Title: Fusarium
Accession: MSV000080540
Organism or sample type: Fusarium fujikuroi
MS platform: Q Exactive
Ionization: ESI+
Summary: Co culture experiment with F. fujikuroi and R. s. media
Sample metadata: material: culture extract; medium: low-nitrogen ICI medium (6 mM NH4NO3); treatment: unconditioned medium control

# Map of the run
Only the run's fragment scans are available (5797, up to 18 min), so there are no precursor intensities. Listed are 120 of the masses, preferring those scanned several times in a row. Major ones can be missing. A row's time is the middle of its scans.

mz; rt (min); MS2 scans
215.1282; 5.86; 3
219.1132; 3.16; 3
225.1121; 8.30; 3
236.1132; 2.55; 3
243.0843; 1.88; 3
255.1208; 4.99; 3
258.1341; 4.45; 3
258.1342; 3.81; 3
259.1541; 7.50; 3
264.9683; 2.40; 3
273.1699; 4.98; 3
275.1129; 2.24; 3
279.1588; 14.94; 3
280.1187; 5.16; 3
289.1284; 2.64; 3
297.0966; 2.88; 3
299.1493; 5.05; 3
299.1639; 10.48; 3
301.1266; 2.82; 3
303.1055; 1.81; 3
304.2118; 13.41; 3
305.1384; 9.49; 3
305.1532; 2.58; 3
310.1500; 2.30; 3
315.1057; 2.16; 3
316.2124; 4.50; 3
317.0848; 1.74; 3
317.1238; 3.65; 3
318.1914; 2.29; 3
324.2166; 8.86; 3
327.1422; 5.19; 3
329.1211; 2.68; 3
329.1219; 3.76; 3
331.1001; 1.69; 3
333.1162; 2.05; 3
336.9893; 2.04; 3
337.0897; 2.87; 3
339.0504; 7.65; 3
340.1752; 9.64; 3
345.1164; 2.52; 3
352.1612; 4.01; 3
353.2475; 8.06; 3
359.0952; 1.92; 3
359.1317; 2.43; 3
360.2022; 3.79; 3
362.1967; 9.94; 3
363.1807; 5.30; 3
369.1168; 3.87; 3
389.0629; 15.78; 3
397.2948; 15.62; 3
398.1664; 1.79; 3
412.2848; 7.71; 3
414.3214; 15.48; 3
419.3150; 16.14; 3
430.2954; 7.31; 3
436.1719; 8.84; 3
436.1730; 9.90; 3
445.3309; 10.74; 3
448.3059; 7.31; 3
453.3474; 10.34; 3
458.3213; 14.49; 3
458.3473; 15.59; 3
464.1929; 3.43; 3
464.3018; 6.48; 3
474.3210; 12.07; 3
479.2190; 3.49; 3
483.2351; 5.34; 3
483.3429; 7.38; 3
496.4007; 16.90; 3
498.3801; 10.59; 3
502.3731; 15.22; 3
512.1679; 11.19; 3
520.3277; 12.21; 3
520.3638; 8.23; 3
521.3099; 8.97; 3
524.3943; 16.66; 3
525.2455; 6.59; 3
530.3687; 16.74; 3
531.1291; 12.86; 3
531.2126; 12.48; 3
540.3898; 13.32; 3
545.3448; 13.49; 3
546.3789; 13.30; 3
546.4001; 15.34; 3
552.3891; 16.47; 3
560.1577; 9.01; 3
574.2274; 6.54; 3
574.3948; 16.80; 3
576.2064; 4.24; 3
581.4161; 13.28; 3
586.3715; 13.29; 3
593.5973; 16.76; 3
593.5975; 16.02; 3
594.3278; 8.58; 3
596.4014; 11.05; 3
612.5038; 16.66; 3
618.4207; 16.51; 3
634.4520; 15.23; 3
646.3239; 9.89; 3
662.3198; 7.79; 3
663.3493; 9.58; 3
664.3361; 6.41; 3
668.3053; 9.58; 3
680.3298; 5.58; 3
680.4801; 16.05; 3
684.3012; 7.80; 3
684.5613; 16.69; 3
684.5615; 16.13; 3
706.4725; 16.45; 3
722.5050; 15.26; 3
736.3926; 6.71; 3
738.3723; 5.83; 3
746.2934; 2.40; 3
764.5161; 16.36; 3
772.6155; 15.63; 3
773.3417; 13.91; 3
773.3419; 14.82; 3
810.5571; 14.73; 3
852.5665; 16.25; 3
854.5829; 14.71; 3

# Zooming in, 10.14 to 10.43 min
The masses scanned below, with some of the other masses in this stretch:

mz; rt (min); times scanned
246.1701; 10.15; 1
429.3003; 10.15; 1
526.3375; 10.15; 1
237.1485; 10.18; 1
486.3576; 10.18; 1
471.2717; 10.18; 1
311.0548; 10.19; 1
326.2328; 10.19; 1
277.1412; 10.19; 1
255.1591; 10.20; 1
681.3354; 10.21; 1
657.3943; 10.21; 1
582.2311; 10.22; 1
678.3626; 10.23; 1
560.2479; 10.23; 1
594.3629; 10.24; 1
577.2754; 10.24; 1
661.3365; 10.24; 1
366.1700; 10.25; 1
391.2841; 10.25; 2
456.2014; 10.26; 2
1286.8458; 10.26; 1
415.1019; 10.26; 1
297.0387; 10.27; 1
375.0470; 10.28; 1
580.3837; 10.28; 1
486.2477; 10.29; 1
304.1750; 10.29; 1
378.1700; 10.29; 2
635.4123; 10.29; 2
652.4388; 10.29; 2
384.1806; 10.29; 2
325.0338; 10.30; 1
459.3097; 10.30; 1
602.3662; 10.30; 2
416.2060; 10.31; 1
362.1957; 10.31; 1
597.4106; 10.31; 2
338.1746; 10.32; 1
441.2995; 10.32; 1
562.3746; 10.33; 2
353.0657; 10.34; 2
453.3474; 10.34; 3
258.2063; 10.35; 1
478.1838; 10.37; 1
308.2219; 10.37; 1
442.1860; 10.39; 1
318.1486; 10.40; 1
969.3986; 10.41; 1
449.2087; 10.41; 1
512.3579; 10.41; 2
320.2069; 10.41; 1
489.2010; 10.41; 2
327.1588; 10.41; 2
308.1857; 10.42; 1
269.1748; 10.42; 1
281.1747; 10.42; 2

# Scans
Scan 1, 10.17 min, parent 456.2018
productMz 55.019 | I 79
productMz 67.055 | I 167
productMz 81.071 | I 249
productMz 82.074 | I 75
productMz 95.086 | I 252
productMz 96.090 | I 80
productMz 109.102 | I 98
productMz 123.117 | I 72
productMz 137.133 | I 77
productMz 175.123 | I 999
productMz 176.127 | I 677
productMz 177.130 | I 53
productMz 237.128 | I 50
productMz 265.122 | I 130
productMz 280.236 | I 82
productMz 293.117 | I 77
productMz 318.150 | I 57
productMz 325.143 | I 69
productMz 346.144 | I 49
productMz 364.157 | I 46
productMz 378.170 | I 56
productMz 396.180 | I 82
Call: Composition C25H30NO7+; not identified further. Another ion of the same compound would help confirm this.

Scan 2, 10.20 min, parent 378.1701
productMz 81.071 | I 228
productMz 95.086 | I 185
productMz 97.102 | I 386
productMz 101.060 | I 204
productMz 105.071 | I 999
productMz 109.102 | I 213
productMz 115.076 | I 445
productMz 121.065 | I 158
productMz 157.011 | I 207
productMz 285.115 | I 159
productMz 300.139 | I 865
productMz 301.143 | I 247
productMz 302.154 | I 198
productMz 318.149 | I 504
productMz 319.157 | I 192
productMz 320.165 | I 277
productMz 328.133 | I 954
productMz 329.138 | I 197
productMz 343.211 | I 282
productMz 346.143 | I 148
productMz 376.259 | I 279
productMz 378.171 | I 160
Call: Tentative composition C23H24NO4+. A better scan would help confirm this.
Assigned peaks: 81.071 = C6H9+ | 95.086 = C7H11+ | 97.102 = C7H13+ | 101.060 = C5H9O2+ | 105.071 = C8H9+ | 109.102 = C8H13+ | 115.076 = C6H11O2+ | 121.065 = C8H9O+ | 285.115 = C17H17O4+ loss of C6H7N | 300.139 = C21H18NO+ loss of C2H6O3 | 302.154 = C21H20NO+ loss of C2H4O3 | 318.149 = C21H20NO2+ loss of C2H4O2 | 319.157 = C21H21NO2+• | 320.165 = C21H22NO2+ loss of C2H2O2 | 328.133 = C22H18NO2+ | 346.143 = C22H20NO3+ loss of CH4O | 378.171 = C23H24NO4+ precursor

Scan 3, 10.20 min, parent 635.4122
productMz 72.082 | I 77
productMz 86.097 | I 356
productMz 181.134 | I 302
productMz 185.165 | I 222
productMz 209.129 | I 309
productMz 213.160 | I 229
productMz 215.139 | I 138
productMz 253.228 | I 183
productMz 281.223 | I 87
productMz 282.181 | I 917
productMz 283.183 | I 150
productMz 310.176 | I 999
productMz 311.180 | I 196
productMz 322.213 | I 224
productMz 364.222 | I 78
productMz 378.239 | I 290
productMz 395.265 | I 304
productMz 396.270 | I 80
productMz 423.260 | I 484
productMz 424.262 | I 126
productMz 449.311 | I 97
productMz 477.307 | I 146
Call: Likely formula C32H54N6O7 ([M+H]+, ion C32H55N6O7+).
Assigned peaks: 72.082 = C4H10N+ | 86.097 = C5H12N+ | 181.134 = C10H17N2O+ | 185.165 = C10H21N2O+ | 209.129 = C11H17N2O2+ | 213.160 = C11H21N2O2+ | 215.139 = C10H19N2O3+ | 253.228 = C15H29N2O+ | 281.223 = C16H29N2O2+ | 282.181 = C14H24N3O3+ | 310.176 = C15H24N3O4+ | 322.213 = C17H28N3O3+

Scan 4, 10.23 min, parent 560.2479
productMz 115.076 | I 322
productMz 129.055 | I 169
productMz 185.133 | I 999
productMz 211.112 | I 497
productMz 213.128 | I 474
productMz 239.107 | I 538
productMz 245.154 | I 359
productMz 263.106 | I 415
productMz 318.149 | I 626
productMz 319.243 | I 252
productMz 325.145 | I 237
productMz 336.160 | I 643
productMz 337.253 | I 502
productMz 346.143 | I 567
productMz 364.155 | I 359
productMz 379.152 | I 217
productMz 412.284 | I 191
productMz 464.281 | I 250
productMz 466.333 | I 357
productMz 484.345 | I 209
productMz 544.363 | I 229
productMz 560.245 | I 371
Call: Likely formula C29H37NO10 ([M+H]+, ion C29H38NO10+).
Assigned peaks: 115.076 = C6H11O2+ | 129.055 = C6H9O3+ | 185.133 = C14H17+ | 211.112 = C15H15O+ | 213.128 = C15H17O+ | 239.107 = C16H15O2+ | 245.154 = C16H21O2+ | 263.106 = C18H15O2+ | 318.149 = C21H20NO2+ | 319.243 = C24H31+ | 325.145 = C20H21O4+ | 336.160 = C21H22NO3+ | 337.253 = C24H33O+ | 346.143 = C19H22O6+• | 364.155 = C22H22NO4+ | 560.245 = C29H38NO10+ precursor

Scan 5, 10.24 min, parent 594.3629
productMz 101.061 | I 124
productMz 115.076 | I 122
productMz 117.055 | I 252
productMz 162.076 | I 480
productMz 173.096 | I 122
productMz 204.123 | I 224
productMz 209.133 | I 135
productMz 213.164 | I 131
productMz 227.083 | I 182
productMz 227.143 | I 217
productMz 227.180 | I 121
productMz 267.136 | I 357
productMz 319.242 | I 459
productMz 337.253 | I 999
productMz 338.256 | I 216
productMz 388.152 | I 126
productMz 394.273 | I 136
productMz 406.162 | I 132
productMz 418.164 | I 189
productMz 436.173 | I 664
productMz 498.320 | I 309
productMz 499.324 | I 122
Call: Tentative composition C32H52NO9+.
Assigned peaks: 101.061 = C5H9O2+ | 115.076 = C6H11O2+ | 117.055 = C5H9O3+ | 162.076 = C6H12NO4+ | 173.096 = C12H13O+ | 204.123 = C9H18NO4+ | 209.133 = C16H17+ | 213.164 = C16H21+ | 227.143 = C16H19O+ | 227.180 = C17H23+ | 319.242 = C24H31+ | 337.253 = C24H33O+ | 394.273 = C23H38O5+• | 406.162 = C21H26O8+• | 436.173 = C22H28O9+•

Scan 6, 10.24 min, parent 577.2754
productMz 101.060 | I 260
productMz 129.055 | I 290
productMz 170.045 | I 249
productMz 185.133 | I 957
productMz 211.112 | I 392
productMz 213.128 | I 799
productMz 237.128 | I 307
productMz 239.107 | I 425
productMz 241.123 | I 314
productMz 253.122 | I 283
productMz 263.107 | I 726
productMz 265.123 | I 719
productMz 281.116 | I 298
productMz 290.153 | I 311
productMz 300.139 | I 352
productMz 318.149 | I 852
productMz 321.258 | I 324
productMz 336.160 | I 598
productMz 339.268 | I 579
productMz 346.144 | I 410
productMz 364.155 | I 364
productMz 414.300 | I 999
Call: Elutes with scan 4, and the two masses fit one molecule, C29H37NO10, as [M+H]+ there and [M+NH4]+ here. The ion is then C29H41N2O10+.
Assigned peaks: 101.060 = C5H9O2+ | 129.055 = C6H9O3+ | 170.045 = C7H8NO4+ | 185.133 = C14H17+ | 211.112 = C15H15O+ | 213.128 = C15H17O+ | 237.128 = C17H17O+ | 239.107 = C16H15O2+ | 241.123 = C16H17O2+ | 253.122 = C17H17O2+ | 263.107 = C18H15O2+ | 265.123 = C18H17O2+ | 281.116 = C13H17N2O5+ | 290.153 = C20H20NO+ | 300.139 = C21H18NO+ | 321.258 = C24H33+ | 336.160 = C21H22NO3+ | 339.268 = C24H35O+ | 346.144 = C19H22O6+• | 364.155 = C19H24O7+• | 414.300 = C26H40NO3+

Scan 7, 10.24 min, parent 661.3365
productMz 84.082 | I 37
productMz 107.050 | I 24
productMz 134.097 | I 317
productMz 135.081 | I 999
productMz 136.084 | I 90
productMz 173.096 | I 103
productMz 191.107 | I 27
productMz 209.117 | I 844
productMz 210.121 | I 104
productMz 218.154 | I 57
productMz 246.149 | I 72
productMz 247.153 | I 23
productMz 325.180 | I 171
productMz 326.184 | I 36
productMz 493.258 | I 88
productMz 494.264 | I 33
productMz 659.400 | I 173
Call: [M+H]+ of C39H48O9; best candidate, uncertain: CC(C)(c1ccc(OCC(O)CO)cc1)c1ccc(OCC(O)COc2ccc(C(C)(C)c3ccc(OCC(O)CO)cc3)cc2)cc1.
Ranked candidates for C39H48O9 [M+H]+: CC(C)(c1ccc(OCC(O)CO)cc1)c1ccc(OCC(O)COc2ccc(C(C)(C)c3ccc(OCC(O)CO)cc3)cc2)cc1, p=64% | COC(O)COc1ccc(C(C)(C)c2ccc(OCC(O)COc3ccc(C(C)(C)c4ccc(OCC(O)OC)cc4)cc3)cc2)cc1, p=11% | something else, p=25%
Assigned peaks: 135.081 = C9H11O+ | 173.096 = C12H13O+ | 209.117 = C12H17O3+ | 325.180 = C21H25O3+ | 493.258 = C30H37O6+

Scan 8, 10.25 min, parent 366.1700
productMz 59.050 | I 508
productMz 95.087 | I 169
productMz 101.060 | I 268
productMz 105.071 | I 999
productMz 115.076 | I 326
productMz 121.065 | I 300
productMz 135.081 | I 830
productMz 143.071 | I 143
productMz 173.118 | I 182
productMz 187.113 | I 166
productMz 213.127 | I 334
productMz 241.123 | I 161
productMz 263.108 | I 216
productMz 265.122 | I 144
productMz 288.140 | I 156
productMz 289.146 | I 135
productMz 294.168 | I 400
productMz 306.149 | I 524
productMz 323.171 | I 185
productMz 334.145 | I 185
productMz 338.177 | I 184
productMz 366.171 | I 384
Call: Composition C22H24NO4+; not identified further.
Assigned peaks: 59.050 = C3H7O+ | 95.087 = C7H11+ | 101.060 = C5H9O2+ | 105.071 = C8H9+ | 115.076 = C6H11O2+ | 121.065 = C8H9O+ | 135.081 = C9H11O+ | 143.071 = C7H11O3+ | 173.118 = C9H17O3+ | 187.113 = C13H15O+ | 213.127 = C15H17O+ | 241.123 = C16H17O2+ | 263.108 = C18H15O2+ | 265.122 = C18H17O2+ | 288.140 = C20H18NO+ loss of C2H6O3 | 289.146 = C20H19NO+• | 306.149 = C20H20NO2+ loss of C2H4O2 | 334.145 = C21H20NO3+ loss of CH4O | 338.177 = C21H24NO3+ loss of CO | 366.171 = C22H24NO4+ precursor

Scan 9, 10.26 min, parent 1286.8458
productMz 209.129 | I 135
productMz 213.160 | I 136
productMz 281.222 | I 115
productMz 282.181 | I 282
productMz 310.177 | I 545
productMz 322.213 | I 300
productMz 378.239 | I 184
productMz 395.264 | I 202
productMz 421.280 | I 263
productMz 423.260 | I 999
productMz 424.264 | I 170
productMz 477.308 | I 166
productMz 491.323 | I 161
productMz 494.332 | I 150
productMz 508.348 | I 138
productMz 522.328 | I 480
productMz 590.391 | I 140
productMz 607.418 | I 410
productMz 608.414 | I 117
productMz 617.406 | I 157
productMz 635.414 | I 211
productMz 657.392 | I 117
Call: Elutes with scan 3, and together they fit one molecule, C32H54N6O7, as [M+H]+ there and [2M+NH4]+ here. The ion is then C64H112N13O14+.
Assigned peaks: 209.129 = C11H17N2O2+ | 213.160 = C11H21N2O2+ | 310.177 = C15H24N3O4+

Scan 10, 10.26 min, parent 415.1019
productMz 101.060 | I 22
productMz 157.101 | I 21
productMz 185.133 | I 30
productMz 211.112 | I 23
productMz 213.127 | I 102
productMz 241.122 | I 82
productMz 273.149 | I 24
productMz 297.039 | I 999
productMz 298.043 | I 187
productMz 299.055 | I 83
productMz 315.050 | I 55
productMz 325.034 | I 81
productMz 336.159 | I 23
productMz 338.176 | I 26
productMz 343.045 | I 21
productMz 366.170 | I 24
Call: Likely formula C21H18O9 ([M+H]+, ion C21H19O9+).
Assigned peaks: 297.039 = C16H9O6+ | 299.055 = C16H11O6+ | 315.050 = C16H11O7+ | 325.034 = C17H9O7+ loss of C4H10O2

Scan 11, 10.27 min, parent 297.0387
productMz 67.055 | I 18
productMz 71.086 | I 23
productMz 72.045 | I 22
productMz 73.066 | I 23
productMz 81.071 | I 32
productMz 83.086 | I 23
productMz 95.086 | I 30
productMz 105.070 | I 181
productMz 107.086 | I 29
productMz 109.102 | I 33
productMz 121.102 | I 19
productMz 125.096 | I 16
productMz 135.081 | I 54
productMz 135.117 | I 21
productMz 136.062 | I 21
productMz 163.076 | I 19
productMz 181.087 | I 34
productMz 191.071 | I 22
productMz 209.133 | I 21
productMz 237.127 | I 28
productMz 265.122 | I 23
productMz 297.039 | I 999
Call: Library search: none. Formula: undetermined. By mass alone: 95.086 C7H11+, 83.086 C6H11+, 81.071 C6H9+, 73.066 C4H9O+, 72.045 C3H6NO+, 71.086 C5H11+, 67.055 C5H7+.

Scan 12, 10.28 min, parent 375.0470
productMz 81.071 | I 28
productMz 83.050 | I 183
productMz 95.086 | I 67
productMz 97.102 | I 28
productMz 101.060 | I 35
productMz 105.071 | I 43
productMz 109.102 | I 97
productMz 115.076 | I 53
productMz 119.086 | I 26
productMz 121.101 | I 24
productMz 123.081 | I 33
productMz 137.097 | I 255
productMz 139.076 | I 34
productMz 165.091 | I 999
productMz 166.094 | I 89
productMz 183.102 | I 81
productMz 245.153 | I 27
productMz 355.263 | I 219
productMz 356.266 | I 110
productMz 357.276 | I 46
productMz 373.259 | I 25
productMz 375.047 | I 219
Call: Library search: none. Candidate ion formulas, none certain: C17H15N2O4S2+, score 0.15. By mass alone: 109.102 C8H13+, 95.086 C7H11+, 83.050 C5H7O+.

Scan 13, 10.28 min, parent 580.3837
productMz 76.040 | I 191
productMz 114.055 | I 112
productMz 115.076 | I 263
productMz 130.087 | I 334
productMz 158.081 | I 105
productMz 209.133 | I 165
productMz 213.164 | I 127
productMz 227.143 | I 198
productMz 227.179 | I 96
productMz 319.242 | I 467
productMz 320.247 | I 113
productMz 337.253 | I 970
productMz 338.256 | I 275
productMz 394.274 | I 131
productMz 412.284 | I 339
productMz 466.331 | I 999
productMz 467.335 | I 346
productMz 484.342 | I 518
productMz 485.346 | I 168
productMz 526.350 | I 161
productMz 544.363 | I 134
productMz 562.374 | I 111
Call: Likely formula C32H53NO8 ([M+H]+, ion C32H54NO8+).
Assigned peaks: 76.040 = C2H6NO2+ | 114.055 = C5H8NO2+ | 115.076 = C6H11O2+ | 130.087 = C6H12NO2+ | 158.081 = C7H12NO3+ | 209.133 = C16H17+ | 213.164 = C16H21+ | 227.143 = C16H19O+ | 227.179 = C17H23+ | 394.274 = C23H38O5+• | 412.284 = C23H40O6+• | 466.331 = C30H44NO3+ | 484.342 = C30H46NO4+ | 526.350 = C29H50O8+• | 544.363 = C32H50NO6+ loss of 2 H2O | 562.374 = C32H52NO7+ loss of H2O

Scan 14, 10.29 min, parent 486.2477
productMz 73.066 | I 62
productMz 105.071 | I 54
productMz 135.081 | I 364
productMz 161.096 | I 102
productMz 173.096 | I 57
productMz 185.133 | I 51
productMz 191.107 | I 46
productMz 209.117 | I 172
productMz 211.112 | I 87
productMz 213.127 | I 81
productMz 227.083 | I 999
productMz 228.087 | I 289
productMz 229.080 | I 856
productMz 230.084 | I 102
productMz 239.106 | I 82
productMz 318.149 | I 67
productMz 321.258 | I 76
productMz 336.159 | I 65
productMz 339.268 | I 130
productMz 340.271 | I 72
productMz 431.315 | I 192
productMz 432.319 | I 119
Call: Composition C27H36NO7+; not identified further. Another ion of the same compound would help confirm this.

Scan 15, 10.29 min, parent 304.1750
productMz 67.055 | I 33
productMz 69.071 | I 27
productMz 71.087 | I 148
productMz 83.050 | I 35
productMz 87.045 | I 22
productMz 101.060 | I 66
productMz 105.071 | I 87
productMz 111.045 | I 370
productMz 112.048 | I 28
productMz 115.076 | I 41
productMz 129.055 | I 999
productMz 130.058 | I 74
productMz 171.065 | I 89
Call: Likely formula C14H22O6 ([M+NH4]+, ion C14H26NO6+).
Assigned peaks: 71.087 = C5H11+ | 101.060 = C5H9O2+ | 105.071 = C8H9+ | 111.045 = C6H7O2+ | 115.076 = C6H11O2+ | 129.055 = C6H9O3+ | 171.065 = C8H11O4+

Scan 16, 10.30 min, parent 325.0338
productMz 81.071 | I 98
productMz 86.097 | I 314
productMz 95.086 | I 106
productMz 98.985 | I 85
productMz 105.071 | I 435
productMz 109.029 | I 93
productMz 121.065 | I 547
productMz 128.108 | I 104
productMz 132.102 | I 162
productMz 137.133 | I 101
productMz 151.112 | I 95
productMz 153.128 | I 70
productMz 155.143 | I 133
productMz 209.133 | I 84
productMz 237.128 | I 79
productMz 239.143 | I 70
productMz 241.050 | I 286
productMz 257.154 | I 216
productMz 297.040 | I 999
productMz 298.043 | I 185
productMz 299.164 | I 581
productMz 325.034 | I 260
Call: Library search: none. Formula: undetermined. Losses from the precursor: CO to 297.040. By mass alone: 109.029 C6H5O2+, 105.071 C8H9+, 95.086 C7H11+, 86.097 C5H12N+, 81.071 C6H9+. Possible markers: 86.097 (leucine or isoleucine immonium).

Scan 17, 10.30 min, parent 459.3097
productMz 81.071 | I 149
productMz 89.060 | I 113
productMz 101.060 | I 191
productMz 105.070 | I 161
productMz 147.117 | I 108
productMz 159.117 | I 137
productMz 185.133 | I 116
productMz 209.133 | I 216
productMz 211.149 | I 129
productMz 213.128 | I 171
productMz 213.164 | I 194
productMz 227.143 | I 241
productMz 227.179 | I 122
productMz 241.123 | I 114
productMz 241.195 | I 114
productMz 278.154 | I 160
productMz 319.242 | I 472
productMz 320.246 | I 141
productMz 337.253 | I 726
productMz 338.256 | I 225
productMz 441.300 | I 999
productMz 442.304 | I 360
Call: Composition C28H43O5+; not identified further.
Assigned peaks: 81.071 = C6H9+ | 101.060 = C5H9O2+ | 105.070 = C8H9+ | 147.117 = C11H15+ | 159.117 = C12H15+ | 185.133 = C14H17+ | 209.133 = C16H17+ | 211.149 = C16H19+ | 213.128 = C15H17O+ | 213.164 = C16H21+ | 227.143 = C16H19O+ | 227.179 = C17H23+ | 241.123 = C16H17O2+ | 241.195 = C18H25+ | 337.253 = C24H33O+ | 441.300 = C28H41O4+ loss of H2O

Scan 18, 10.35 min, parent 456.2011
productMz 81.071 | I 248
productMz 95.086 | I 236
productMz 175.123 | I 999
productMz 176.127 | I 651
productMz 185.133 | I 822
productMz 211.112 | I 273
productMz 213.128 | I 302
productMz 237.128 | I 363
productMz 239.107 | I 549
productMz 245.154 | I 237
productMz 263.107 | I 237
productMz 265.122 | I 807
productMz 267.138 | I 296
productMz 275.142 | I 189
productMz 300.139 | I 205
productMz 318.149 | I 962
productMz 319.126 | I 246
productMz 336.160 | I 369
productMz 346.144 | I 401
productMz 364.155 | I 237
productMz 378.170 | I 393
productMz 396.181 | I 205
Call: Tentative composition C25H30NO7+. Another ion of the same compound would help confirm this.
Assigned peaks: 81.071 = C6H9+ | 95.086 = C7H11+ | 185.133 = C14H17+ | 211.112 = C15H15O+ | 213.128 = C15H17O+ | 237.128 = C17H17O+ | 239.107 = C16H15O2+ | 245.154 = C16H21O2+ | 263.107 = C18H15O2+ | 265.122 = C18H17O2+ | 267.138 = C18H19O2+ | 275.142 = C20H19O+ | 318.149 = C21H20NO2+ | 336.160 = C21H22NO3+ | 346.144 = C22H20NO3+ | 364.155 = C22H22NO4+ loss of C3H8O3 | 378.170 = C23H24NO4+ loss of C2H6O3 | 396.181 = C23H26NO5+ loss of C2H4O2

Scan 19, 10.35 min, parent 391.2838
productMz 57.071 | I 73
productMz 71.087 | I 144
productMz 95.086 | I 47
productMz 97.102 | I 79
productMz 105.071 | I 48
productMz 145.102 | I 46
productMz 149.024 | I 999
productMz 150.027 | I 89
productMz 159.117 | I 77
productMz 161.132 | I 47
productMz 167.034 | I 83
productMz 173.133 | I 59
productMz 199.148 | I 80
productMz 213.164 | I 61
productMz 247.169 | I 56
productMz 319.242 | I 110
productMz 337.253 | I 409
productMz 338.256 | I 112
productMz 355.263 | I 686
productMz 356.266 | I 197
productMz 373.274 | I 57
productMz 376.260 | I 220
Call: Composition C24H39O4+; not identified further.
Assigned peaks: 57.071 = C4H9+ | 71.087 = C5H11+ | 95.086 = C7H11+ | 97.102 = C7H13+ | 105.071 = C8H9+ | 145.102 = C11H13+ | 149.024 = C8H5O3+ | 159.117 = C12H15+ | 161.132 = C12H17+ | 167.034 = C8H7O4+ | 173.133 = C13H17+ | 199.148 = C15H19+ | 213.164 = C16H21+ | 247.169 = C16H23O2+ | 319.242 = C24H31+ | 337.253 = C24H33O+ loss of 3 H2O | 355.263 = C24H35O2+ loss of 2 H2O | 373.274 = C24H37O3+ loss of H2O

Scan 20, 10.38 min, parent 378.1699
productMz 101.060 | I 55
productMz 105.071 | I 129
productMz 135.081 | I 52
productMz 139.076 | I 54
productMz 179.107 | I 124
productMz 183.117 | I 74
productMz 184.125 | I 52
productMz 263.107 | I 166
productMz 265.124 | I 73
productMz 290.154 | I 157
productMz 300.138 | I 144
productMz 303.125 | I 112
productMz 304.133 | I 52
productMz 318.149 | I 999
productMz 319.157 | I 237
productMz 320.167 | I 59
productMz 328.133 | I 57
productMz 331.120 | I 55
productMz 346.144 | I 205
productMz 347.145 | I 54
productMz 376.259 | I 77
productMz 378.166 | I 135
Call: Tentative composition C23H24NO4+.
Assigned peaks: 101.060 = C5H9O2+ | 105.071 = C8H9+ | 135.081 = C9H11O+ | 139.076 = C8H11O2+ | 179.107 = C11H15O2+ | 183.117 = C14H15+ | 263.107 = C18H15O2+ | 265.124 = C18H17O2+ | 290.154 = C20H20NO+ loss of C3H4O3 | 300.138 = C21H18NO+ loss of C2H6O3 | 303.125 = C20H17NO2+• | 304.133 = C20H18NO2+ loss of C3H6O2 | 318.149 = C21H20NO2+ loss of C2H4O2 | 319.157 = C21H21NO2+• | 320.167 = C21H22NO2+ loss of C2H2O2 | 328.133 = C22H18NO2+ | 346.144 = C22H20NO3+ loss of CH4O

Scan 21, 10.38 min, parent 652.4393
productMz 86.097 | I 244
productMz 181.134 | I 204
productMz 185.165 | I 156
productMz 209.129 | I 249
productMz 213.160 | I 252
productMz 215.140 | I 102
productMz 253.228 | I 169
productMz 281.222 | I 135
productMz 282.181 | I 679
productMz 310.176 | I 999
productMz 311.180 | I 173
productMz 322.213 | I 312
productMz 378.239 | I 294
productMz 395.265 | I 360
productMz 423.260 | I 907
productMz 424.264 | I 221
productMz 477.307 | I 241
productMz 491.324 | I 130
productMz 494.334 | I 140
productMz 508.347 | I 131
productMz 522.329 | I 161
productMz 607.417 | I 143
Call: Elutes with scan 3, and together they fit one molecule, C32H54N6O7, as [M+H]+ there and [M+NH4]+ here. The ion is then C32H58N7O7+.
Assigned peaks: 86.097 = C5H12N+ | 181.134 = C10H17N2O+ | 185.165 = C10H21N2O+ | 209.129 = C11H17N2O2+ | 213.160 = C11H21N2O2+ | 215.140 = C10H19N2O3+ | 253.228 = C15H29N2O+ | 281.222 = C16H29N2O2+ | 282.181 = C14H24N3O3+ | 310.176 = C15H24N3O4+ | 322.213 = C17H28N3O3+ | 491.324 = C26H43N4O5+ | 508.347 = C21H46N7O7+ | 522.329 = C26H44N5O6+ | 607.417 = C31H55N6O6+ loss of CH3NO

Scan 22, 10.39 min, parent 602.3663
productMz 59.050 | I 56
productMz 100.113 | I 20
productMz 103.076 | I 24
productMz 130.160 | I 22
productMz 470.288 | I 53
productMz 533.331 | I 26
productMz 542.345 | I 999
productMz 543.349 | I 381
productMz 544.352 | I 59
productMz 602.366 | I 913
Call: Appears at about the same time as scan 13, and together they fit one molecule, C32H53NO8, as [M+H]+ there and [M+Na]+ here. So this ion is probably C32H53NNaO8+.
Assigned peaks: 59.050 = C3H7O+ | 470.288 = C26H41NNaO5+ | 542.345 = C30H49NNaO6+ loss of C2H4O2 | 602.366 = C32H53NNaO8+ precursor

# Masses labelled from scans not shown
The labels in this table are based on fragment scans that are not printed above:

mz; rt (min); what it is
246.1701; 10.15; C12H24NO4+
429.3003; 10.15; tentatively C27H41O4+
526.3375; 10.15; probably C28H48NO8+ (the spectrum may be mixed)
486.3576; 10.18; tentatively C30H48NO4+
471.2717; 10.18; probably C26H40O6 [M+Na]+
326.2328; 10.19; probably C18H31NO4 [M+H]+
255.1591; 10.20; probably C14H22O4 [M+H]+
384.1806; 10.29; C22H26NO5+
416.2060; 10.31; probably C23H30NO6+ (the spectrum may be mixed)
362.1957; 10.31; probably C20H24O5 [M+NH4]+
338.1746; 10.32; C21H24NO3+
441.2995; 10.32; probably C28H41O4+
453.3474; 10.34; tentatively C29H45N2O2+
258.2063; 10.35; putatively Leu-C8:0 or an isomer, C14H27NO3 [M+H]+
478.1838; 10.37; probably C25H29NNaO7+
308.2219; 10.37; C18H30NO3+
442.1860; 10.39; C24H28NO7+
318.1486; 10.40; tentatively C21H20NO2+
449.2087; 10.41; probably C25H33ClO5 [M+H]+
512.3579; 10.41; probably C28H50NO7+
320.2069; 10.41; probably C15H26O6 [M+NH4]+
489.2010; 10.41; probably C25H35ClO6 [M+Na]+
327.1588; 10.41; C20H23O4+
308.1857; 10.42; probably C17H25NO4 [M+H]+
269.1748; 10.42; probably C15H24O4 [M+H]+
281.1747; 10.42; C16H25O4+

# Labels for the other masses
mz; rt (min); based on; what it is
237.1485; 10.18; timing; probably [M+H-H2O]+ of the molecule that gives 255.1591 (C14H22O4)
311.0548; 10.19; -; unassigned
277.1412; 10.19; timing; probably [M+Na]+ of the molecule that gives 255.1591 (C14H22O4)
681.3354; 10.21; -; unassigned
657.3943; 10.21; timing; probably [M+Na]+ of the molecule that gives 635.4123 (C32H54N6O7)
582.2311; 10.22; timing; probably [M+Na]+ of the molecule that gives 560.2479 (C29H37NO10)
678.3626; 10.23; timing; probably [M+NH4]+ of the molecule that gives 661.3365 (C39H48O9), usually a lab contaminant
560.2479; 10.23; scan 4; probably C29H37NO10 [M+H]+
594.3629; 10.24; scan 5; tentatively C32H52NO9+
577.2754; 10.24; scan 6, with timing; probably [M+NH4]+ of the molecule that gives 560.2479 (C29H37NO10)
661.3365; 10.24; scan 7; tentatively CC(C)(c1ccc(OCC(O)CO)cc1)c1ccc(OCC(O)COc2ccc(C(C)(C)c3ccc(OCC(O)CO)cc3)cc2)cc1, C39H48O9 [M+H]+, usually a lab contaminant
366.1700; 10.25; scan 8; C22H24NO4+
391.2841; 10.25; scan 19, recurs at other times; C24H39O4+ (perhaps background, or a peak's tail)
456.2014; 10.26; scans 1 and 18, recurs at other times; probably C25H30NO7+ (perhaps background, or a peak's tail)
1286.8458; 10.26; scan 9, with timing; probably [2M+NH4]+ of the molecule that gives 635.4123 (C32H54N6O7)
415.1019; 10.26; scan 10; probably C21H18O9 [M+H]+
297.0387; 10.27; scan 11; unassigned
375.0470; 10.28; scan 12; unassigned
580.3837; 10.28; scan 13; probably C32H53NO8 [M+H]+
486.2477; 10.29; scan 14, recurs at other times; probably C27H36NO7+ (perhaps background, or a peak's tail)
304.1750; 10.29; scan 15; probably C14H22O6 [M+NH4]+
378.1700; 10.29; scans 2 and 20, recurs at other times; tentatively C23H24NO4+ (perhaps background, or a peak's tail)
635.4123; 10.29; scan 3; probably C32H54N6O7 [M+H]+
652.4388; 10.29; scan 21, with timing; probably [M+NH4]+ of the molecule that gives 635.4123 (C32H54N6O7)
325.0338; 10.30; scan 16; unassigned
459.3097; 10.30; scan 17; C28H43O5+
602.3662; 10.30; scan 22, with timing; probably [M+Na]+ of the molecule that gives 580.3837 (C32H53NO8)
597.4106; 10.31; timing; probably [M+NH4]+ of the molecule that gives 580.3837 (C32H53NO8)
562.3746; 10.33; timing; probably [M+H-H2O]+ of the molecule that gives 580.3837 (C32H53NO8)
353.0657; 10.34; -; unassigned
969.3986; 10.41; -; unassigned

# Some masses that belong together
- At 10.20 min, 3 masses probably come from one molecule, C14H22O4: 255.1591 [M+H]+, 277.1412 [M+Na]+ and 237.1485 [M+H-H2O]+.
- At 10.23 min, 3 masses probably come from one molecule, C29H37NO10: 560.2479 [M+H]+, 582.2311 [M+Na]+ and 577.2754 [M+NH4]+.
- At 10.24 min, 2 masses probably come from one molecule, tentatively CC(C)(c1ccc(OCC(O)CO)cc1)c1ccc(OCC(O)COc2ccc(C(C)(C)c3ccc(OCC(O)CO)cc3)cc2)cc1 (C39H48O9), usually a lab contaminant: 661.3365 [M+H]+ and 678.3626 [M+NH4]+.
- At 10.28 min, 4 masses probably come from one molecule, C32H53NO8: 580.3837 [M+H]+, 602.3662 [M+Na]+, 597.4106 [M+NH4]+ and 562.3746 [M+H-H2O]+.
- At 10.29 min, 4 masses probably come from one molecule, C32H54N6O7: 635.4123 [M+H]+, 657.3943 [M+Na]+, 652.4388 [M+NH4]+ and 1286.8458 [2M+NH4]+.